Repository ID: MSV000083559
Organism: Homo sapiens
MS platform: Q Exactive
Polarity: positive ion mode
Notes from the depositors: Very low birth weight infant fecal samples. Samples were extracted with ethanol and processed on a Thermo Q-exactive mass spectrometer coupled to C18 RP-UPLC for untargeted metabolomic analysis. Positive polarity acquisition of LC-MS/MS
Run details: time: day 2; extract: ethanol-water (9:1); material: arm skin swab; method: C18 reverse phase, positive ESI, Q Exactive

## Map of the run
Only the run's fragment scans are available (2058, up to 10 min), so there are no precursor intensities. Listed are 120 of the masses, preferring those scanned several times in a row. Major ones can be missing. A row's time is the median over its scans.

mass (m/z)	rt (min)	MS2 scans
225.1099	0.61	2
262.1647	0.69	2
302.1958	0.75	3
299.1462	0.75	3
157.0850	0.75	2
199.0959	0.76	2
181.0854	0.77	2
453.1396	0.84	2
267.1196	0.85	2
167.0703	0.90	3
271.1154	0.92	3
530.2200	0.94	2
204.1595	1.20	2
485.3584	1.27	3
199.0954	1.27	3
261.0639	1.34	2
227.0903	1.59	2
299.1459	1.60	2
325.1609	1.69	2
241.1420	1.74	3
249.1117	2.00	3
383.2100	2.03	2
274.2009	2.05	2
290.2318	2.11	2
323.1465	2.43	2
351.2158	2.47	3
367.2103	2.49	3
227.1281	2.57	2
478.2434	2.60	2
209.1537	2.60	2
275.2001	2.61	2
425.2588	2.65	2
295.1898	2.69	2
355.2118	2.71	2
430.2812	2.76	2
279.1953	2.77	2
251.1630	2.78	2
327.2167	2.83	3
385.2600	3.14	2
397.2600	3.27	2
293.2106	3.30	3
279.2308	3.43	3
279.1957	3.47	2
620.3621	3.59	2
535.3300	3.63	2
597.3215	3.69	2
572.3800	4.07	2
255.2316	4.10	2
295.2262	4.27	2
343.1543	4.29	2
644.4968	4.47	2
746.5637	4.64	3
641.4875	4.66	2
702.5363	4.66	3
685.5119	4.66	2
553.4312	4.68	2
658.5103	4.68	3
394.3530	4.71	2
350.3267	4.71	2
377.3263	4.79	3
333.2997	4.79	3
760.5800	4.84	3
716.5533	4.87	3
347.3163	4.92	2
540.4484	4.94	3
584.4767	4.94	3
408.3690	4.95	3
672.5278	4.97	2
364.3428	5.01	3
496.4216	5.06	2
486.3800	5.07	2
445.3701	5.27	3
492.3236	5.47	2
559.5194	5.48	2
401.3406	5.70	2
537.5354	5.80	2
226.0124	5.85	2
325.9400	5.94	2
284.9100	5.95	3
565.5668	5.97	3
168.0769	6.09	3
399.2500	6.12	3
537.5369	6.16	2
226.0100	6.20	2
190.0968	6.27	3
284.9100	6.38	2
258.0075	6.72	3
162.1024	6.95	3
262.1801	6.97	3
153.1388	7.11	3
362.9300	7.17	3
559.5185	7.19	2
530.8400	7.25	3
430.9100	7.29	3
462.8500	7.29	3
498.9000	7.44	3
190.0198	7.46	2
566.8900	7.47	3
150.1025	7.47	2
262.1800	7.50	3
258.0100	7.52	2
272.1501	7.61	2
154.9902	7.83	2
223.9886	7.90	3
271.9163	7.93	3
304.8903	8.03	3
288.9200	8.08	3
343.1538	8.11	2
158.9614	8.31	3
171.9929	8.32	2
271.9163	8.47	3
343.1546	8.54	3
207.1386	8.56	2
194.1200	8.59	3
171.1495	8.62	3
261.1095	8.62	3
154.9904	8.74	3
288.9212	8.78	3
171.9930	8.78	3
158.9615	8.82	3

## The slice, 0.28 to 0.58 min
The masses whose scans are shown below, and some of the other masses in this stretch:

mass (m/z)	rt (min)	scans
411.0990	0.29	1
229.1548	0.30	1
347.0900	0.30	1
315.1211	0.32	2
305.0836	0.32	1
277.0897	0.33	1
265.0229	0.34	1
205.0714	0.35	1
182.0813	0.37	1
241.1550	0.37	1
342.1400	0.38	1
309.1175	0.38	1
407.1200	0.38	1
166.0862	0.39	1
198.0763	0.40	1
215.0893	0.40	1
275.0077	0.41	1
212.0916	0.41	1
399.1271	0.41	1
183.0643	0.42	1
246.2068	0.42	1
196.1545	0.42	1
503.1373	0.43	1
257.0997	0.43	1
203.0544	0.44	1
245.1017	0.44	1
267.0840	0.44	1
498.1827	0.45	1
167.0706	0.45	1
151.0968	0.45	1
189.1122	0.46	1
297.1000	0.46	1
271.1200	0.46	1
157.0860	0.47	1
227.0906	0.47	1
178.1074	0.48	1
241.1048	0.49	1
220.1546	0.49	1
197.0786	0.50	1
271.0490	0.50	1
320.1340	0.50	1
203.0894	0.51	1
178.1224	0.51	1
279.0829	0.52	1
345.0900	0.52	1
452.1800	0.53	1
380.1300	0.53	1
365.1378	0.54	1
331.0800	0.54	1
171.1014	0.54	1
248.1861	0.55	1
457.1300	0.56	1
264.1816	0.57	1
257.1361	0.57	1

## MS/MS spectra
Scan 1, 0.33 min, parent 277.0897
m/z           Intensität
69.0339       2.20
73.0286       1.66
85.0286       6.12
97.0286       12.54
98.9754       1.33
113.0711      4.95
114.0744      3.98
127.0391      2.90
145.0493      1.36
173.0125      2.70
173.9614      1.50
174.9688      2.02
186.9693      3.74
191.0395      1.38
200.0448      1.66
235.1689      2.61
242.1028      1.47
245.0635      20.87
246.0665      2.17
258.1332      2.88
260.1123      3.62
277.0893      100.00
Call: C9H18NaO8+; most likely C9H18O8 as [M+Na]+. No structure assigned.
Assigned peaks: 69.0339 = C4H5O+; 73.0286 = C3H5O2+; 85.0286 = C4H5O2+; 97.0286 = C5H5O2+; 127.0391 = C6H7O3+; 145.0493 = C6H9O4+; 245.0635 = C8H14NaO7+; 277.0893 = C9H18NaO8+ precursor
Possible structures for C9H18O8 [M+Na]+ (probability): 2-methoxy-6-(1,2,3-trihydroxypropyl)oxane-3,4,5-triol, COC1OC(C(O)C(O)CO)C(O)C(O)C1O (10%); COC1(CO)OC(C(O)CO)C(O)C(O)C1O (in silico) (5%); other (85%)

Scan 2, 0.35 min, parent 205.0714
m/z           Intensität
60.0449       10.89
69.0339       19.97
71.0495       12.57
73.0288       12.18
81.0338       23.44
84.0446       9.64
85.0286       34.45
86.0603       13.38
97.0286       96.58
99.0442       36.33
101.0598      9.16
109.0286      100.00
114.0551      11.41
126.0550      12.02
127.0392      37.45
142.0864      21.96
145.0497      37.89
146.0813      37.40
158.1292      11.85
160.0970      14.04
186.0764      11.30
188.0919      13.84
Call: Ion formula C8H13O6+; adduct and structure open.
Assigned peaks: 69.0339 = C4H5O+; 71.0495 = C4H7O+; 73.0288 = C3H5O2+; 81.0338 = C5H5O+; 85.0286 = C4H5O2+; 97.0286 = C5H5O2+; 99.0442 = C5H7O2+; 101.0598 = C5H9O2+; 109.0286 = C6H5O2+; 127.0392 = C6H7O3+; 145.0497 = C6H9O4+

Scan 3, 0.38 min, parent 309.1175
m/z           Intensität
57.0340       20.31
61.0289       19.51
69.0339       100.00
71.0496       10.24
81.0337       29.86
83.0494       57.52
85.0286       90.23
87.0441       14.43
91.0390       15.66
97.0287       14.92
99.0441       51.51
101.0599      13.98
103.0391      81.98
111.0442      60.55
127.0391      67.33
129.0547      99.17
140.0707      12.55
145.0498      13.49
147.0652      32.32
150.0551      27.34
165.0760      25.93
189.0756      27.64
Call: Ion formula C12H21O9+; adduct and structure open.
Assigned peaks: 57.0340 = C3H5O+; 61.0289 = C2H5O2+; 69.0339 = C4H5O+; 71.0496 = C4H7O+; 81.0337 = C5H5O+; 83.0494 = C5H7O+; 85.0286 = C4H5O2+; 87.0441 = C4H7O2+; 91.0390 = C3H7O3+; 97.0287 = C5H5O2+; 99.0441 = C5H7O2+; 101.0599 = C5H9O2+; 103.0391 = C4H7O3+; 111.0442 = C6H7O2+; 127.0391 = C6H7O3+; 129.0547 = C6H9O3+; 145.0498 = C6H9O4+; 147.0652 = C6H11O4+; 165.0760 = C6H13O5+; 189.0756 = C8H13O5+

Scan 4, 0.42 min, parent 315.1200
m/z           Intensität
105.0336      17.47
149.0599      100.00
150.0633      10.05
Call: No confident match or formula.

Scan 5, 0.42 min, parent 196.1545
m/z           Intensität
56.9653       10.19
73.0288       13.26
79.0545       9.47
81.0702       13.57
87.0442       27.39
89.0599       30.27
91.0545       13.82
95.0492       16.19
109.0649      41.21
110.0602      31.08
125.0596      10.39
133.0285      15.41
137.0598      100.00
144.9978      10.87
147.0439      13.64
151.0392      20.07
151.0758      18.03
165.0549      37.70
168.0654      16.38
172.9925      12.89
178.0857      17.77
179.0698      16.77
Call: Ion formula C8H22NO4+; adduct and structure open. A better scan would help confirm this. Much of the strong signal is not assigned to this ion.

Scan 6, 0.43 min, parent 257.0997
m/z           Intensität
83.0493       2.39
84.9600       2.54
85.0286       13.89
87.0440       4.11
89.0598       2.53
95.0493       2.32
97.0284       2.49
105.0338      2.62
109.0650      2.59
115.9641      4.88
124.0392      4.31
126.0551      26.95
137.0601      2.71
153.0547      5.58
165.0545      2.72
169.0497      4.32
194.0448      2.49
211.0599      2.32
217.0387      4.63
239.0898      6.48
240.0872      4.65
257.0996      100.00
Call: Ion formula C10H18NaO6+; adduct and structure open. Another ion of the same compound would help confirm this.

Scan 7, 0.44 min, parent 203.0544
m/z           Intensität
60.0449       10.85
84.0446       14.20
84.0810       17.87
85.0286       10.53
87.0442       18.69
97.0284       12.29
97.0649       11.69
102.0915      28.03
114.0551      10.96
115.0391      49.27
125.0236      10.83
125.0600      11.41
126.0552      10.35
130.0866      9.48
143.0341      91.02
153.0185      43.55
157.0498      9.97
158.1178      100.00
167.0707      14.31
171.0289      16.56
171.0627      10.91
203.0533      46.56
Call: Neutral losses: CH4O to 171.0289, C2H4O2 to 143.0341. Small ions: 115.0391 C5H7O3+, 87.0442 C4H7O2+, 85.0286 C4H5O2+, 84.0446 C4H6NO+, 60.0449 C2H6NO+.

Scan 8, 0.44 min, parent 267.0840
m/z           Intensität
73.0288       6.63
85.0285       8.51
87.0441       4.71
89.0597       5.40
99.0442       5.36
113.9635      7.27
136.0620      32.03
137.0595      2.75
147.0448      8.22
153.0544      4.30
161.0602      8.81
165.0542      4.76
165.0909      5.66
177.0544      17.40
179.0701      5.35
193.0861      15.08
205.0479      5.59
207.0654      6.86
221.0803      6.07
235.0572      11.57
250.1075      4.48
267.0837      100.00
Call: Ion formula probably C11H16NaO6+. A better scan would help confirm this.
Assigned peaks: 73.0288 = C3H5O2+; 85.0285 = C4H5O2+; 87.0441 = C4H7O2+; 89.0597 = C4H9O2+; 99.0442 = C5H7O2+; 137.0595 = C8H9O2+; 147.0448 = C9H7O2+; 153.0544 = C8H9O3+; 161.0602 = C10H9O2+; 165.0542 = C9H9O3+; 165.0909 = C10H13O2+; 177.0544 = C10H9O3+; 179.0701 = C10H11O3+; 193.0861 = C11H13O3+; 205.0479 = C9H10NaO4+; 207.0654 = C11H11O4+; 235.0572 = C10H12NaO5+; 267.0837 = C11H16NaO6+ precursor

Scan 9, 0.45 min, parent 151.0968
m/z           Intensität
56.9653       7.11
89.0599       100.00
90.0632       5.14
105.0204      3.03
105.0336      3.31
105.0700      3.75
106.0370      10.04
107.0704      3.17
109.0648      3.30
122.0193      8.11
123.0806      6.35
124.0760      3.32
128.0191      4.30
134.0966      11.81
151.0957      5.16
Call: C6H15O4+; most likely C6H14O4 as [M+H]+. No structure assigned. A better scan would help confirm this.
Assigned peaks: 89.0599 = C4H9O2+; 151.0957 = C6H15O4+ precursor
Possible structures for C6H14O4 [M+H]+ (probability): Triethylene glycol, OCCOCCOCCO (42%); 1-[2-(2-hydroxyethoxy)ethoxy]ethanol, CC(O)OCCOCCO (3%); other (55%)

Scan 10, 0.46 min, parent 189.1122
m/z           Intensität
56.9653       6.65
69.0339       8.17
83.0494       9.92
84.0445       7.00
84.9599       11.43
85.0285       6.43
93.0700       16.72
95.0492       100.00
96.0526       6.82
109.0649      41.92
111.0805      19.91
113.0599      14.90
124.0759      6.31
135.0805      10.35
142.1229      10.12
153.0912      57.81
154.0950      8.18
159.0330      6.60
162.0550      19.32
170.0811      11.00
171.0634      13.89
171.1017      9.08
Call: C9H17O4+; most likely C9H16O4 as [M+H]+. No structure assigned.
Assigned peaks: 69.0339 = C4H5O+; 83.0494 = C5H7O+; 85.0285 = C4H5O2+; 93.0700 = C7H9+; 95.0492 = C6H7O+; 109.0649 = C7H9O+; 111.0805 = C7H11O+; 113.0599 = C6H9O2+; 135.0805 = C9H11O+; 153.0912 = C9H13O2+; 171.1017 = C9H15O3+

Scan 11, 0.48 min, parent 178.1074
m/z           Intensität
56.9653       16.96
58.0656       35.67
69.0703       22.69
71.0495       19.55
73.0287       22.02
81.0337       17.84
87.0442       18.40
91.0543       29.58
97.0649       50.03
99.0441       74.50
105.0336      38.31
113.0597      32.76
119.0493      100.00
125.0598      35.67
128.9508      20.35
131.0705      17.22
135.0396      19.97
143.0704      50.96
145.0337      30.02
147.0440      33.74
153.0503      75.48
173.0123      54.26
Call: Ion formula C7H16NO4+; adduct and structure open.

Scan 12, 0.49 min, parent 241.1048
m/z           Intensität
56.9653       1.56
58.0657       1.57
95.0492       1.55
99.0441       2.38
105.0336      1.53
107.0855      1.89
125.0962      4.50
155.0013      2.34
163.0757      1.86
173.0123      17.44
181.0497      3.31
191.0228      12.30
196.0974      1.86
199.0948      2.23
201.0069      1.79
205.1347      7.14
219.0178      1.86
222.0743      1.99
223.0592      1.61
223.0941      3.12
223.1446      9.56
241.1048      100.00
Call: Ion formula probably C10H18NaO5+. Another ion of the same compound would help confirm this.

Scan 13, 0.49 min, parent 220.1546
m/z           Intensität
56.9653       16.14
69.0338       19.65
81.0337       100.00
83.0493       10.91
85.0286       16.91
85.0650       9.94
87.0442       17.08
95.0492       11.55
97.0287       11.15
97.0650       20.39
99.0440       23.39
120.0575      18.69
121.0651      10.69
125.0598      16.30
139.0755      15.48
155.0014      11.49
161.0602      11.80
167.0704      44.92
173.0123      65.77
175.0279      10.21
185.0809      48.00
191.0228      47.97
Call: Ion formula probably C10H22NO4+.
Assigned peaks: 69.0338 = C4H5O+; 81.0337 = C5H5O+; 83.0493 = C5H7O+; 85.0286 = C4H5O2+; 85.0650 = C5H9O+; 87.0442 = C4H7O2+; 95.0492 = C6H7O+; 97.0287 = C5H5O2+; 97.0650 = C6H9O+; 99.0440 = C5H7O2+; 120.0575 = C8H8O+•; 121.0651 = C8H9O+; 125.0598 = C7H9O2+; 139.0755 = C8H11O2+

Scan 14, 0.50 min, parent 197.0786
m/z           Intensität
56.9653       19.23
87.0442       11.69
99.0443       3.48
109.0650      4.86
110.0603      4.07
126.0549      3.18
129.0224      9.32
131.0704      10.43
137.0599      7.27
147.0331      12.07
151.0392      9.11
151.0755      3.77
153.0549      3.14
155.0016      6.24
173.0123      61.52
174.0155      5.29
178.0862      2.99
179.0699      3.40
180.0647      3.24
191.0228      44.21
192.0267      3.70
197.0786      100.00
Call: Ion formula probably C8H14NaO4+. A better scan would help confirm this. Much of the strong signal is not assigned to this ion.

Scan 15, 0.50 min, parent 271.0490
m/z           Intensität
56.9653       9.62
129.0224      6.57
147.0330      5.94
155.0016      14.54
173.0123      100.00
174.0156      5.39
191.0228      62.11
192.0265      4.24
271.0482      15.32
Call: Likely metal adduct ion.

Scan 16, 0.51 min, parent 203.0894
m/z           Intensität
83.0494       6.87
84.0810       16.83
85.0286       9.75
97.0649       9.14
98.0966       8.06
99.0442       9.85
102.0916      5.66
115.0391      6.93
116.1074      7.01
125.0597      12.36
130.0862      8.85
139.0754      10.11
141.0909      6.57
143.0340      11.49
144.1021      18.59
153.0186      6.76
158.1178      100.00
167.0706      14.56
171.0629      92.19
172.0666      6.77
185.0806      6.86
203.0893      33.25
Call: Neutral losses: CH4O to 171.0629. Small ions: 98.0966 C6H12N+, 84.0810 C5H10N+. Possible markers: 84.0810 (lysine or pipecolate immonium).

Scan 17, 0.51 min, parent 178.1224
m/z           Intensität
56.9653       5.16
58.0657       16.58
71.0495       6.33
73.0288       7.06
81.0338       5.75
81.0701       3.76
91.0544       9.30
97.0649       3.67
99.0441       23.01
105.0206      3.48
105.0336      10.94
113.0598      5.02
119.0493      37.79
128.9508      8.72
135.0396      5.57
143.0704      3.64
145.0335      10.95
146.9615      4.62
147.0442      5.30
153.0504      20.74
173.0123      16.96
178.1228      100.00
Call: [M]+ of C11H16NO, probably trimethyl(phenacyl)azanium, C[N+](C)(C)CC(=O)c1ccccc1.

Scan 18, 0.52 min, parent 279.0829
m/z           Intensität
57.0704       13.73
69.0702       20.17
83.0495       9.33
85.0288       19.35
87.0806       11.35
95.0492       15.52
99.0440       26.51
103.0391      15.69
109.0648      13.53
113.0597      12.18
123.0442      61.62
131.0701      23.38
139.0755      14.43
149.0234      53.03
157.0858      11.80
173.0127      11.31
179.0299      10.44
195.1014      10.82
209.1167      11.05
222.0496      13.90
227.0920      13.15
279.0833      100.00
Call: Ion formula probably C12H16NaO6+. A better scan would help confirm this.
Assigned peaks: 57.0704 = C4H9+; 69.0702 = C5H9+; 83.0495 = C5H7O+; 85.0288 = C4H5O2+; 87.0806 = C5H11O+; 95.0492 = C6H7O+; 99.0440 = C5H7O2+; 103.0391 = C4H7O3+; 109.0648 = C7H9O+; 113.0597 = C6H9O2+; 123.0442 = C7H7O2+; 131.0701 = C6H11O3+; 139.0755 = C8H11O2+; 149.0234 = C8H5O3+; 157.0858 = C8H13O3+; 195.1014 = C11H15O3+; 222.0496 = C9H11NaO5+•; 227.0920 = C11H15O5+; 279.0833 = C12H16NaO6+ precursor
Possible structures for C12H16O6 [M+Na]+ (probability): phenylglucoside, OCC1OC(Oc2ccccc2)C(O)C(O)C1O (18%); 2-(hydroxymethyl)-5-(4-methoxyphenoxy)oxolane-3,4-diol, COc1ccc(OC2OC(CO)C(O)C2O)cc1 (4%); 2-(hydroxymethyl)-5-(2-methoxyphenoxy)oxolane-3,4-diol, COc1ccccc1OC1OC(CO)C(O)C1O (3%); other (75%)

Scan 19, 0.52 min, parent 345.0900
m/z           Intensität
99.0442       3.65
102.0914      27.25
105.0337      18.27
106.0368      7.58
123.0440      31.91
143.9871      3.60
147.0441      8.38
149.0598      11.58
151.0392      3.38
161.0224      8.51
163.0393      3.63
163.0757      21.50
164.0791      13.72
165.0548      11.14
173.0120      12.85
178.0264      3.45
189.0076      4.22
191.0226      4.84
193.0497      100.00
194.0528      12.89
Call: Candidate ion formulas, none certain: C11H18N2NaO9+ 0.15.

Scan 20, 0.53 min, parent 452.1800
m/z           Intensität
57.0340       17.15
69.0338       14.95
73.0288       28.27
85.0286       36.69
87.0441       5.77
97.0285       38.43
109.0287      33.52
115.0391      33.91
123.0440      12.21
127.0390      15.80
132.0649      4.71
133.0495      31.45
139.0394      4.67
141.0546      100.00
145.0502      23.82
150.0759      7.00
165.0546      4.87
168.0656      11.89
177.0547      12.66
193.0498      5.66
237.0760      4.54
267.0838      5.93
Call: [M+NH4]+ of C18H26O12; a weak lead is COc1cc(OC2OC(COC3OCC(O)(CO)C3O)C(O)C(O)C2O)ccc1O or something close to it.
Assigned peaks: 57.0340 = C3H5O+; 69.0338 = C4H5O+; 73.0288 = C3H5O2+; 85.0286 = C4H5O2+; 87.0441 = C4H7O2+; 97.0285 = C5H5O2+; 109.0287 = C6H5O2+; 115.0391 = C5H7O3+; 123.0440 = C7H7O2+; 127.0390 = C6H7O3+; 133.0495 = C5H9O4+; 139.0394 = C7H7O3+; 141.0546 = C7H9O3+; 145.0502 = C6H9O4+; 150.0759 = C5H12NO4+; 165.0546 = C9H9O3+; 168.0656 = C8H10NO3+; 177.0547 = C10H9O3+; 193.0498 = C10H9O4+; 237.0760 = C12H13O5+
Possible structures for C18H26O12 [M+NH4]+ (probability): COc1cc(OC2OC(COC3OCC(O)(CO)C3O)C(O)C(O)C2O)ccc1O (32%); COc1cc(OC2OC(CO)C(O)C(O)C2OC2OCC(O)(CO)C2O)ccc1O (5%); other (63%)

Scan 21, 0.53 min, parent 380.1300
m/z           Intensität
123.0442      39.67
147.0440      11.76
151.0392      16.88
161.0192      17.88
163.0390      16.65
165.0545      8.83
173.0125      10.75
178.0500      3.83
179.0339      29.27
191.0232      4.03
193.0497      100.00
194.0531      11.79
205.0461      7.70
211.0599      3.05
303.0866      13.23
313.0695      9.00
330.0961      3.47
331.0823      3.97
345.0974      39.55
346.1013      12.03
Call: Ion formula probably C19H20F2NO5+.
Assigned peaks: 147.0440 = C9H7O2+; 163.0390 = C9H7O3+; 165.0545 = C9H9O3+

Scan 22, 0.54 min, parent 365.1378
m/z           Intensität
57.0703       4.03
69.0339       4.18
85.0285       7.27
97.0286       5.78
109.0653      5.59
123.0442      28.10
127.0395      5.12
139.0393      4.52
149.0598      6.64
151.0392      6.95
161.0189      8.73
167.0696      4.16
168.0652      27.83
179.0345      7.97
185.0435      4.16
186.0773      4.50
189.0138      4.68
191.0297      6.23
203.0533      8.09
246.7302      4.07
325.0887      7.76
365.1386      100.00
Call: Small ions: 127.0395 C6H7O3+, 109.0653 C7H9O+, 85.0285 C4H5O2+, 57.0703 C4H9+. Candidate ion formulas, none certain: C14H25N2O7S+ 0.16.

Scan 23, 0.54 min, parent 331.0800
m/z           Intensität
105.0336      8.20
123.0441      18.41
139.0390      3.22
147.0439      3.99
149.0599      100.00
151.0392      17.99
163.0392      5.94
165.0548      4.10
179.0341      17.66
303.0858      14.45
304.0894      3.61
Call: Neutral losses: CO to 303.0858. Candidate ion formulas, none certain: C17H15O7+ 0.66. If C17H15O7+: assigned product ions: 303.0858 C16H15O6+, 179.0341 C9H7O4+, 165.0548 C9H9O3+, 163.0392 C9H7O3+, 151.0392 C8H7O3+, 149.0599 C9H9O2+, 123.0441 C7H7O2+, 105.0336 C7H5O+.

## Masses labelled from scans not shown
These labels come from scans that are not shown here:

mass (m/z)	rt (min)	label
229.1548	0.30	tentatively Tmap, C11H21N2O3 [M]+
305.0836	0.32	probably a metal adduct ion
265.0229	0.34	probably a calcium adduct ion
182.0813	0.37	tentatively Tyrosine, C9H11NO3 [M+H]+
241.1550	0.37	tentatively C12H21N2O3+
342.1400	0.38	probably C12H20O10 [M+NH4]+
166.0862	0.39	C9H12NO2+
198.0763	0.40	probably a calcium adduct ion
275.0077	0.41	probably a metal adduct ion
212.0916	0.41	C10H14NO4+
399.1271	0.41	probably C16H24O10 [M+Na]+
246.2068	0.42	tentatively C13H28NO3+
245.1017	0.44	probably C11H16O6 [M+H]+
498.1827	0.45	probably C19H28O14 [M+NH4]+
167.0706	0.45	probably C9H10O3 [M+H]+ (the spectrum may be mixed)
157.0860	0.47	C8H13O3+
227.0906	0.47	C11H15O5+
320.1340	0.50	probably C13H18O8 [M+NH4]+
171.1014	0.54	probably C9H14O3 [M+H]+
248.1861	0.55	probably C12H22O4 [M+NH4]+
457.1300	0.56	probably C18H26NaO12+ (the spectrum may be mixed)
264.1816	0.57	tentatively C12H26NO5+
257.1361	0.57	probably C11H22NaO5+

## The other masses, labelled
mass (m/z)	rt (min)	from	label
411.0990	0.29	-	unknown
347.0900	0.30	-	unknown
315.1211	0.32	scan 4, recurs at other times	unknown (perhaps background, or a peak's tail)
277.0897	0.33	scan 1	probably C9H18O8 [M+Na]+
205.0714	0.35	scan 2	C8H13O6+
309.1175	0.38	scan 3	C12H21O9+
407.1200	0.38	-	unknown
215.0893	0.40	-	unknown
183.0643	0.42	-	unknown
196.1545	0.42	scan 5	probably C8H22NO4+ (the spectrum may be mixed)
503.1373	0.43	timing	probably [M+Na]+ of the molecule that gives 498.1827 (C19H28O14)
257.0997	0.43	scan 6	probably C10H18NaO6+
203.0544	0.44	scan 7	unknown
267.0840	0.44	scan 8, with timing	probably [M+Na]+ of the molecule that gives 245.1017 (C11H16O6)
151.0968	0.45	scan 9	probably C6H14O4 [M+H]+
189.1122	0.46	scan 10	probably C9H16O4 [M+H]+
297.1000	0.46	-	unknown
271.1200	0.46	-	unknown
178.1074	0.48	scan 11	probably C7H16NO4+
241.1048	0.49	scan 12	tentatively C10H18NaO5+
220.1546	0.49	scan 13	tentatively C10H22NO4+
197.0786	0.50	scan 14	tentatively C8H14NaO4+ (the spectrum may be mixed)
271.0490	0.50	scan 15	probably a metal adduct ion
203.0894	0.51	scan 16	unknown
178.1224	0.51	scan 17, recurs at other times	likely trimethyl(phenacyl)azanium, C11H16NO [M]+ (perhaps background, or a peak's tail)
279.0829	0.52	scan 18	tentatively C12H16NaO6+
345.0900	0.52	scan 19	unknown
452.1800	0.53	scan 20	tentatively COc1cc(OC2OC(COC3OCC(O)(CO)C3O)C(O)C(O)C2O)ccc1O or an isomer, C18H26O12 [M+NH4]+
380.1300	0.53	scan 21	tentatively C19H20F2NO5+
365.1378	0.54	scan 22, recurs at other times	unknown (perhaps background, or a peak's tail)
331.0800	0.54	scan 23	unknown

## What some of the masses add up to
- At 0.44 min, 2 masses probably come from one molecule, C11H16O6: 245.1017 [M+H]+ and 267.0840 [M+Na]+.
- At 0.45 min, 2 masses probably come from one molecule, C19H28O14: 498.1827 [M+NH4]+ and 503.1373 [M+Na]+.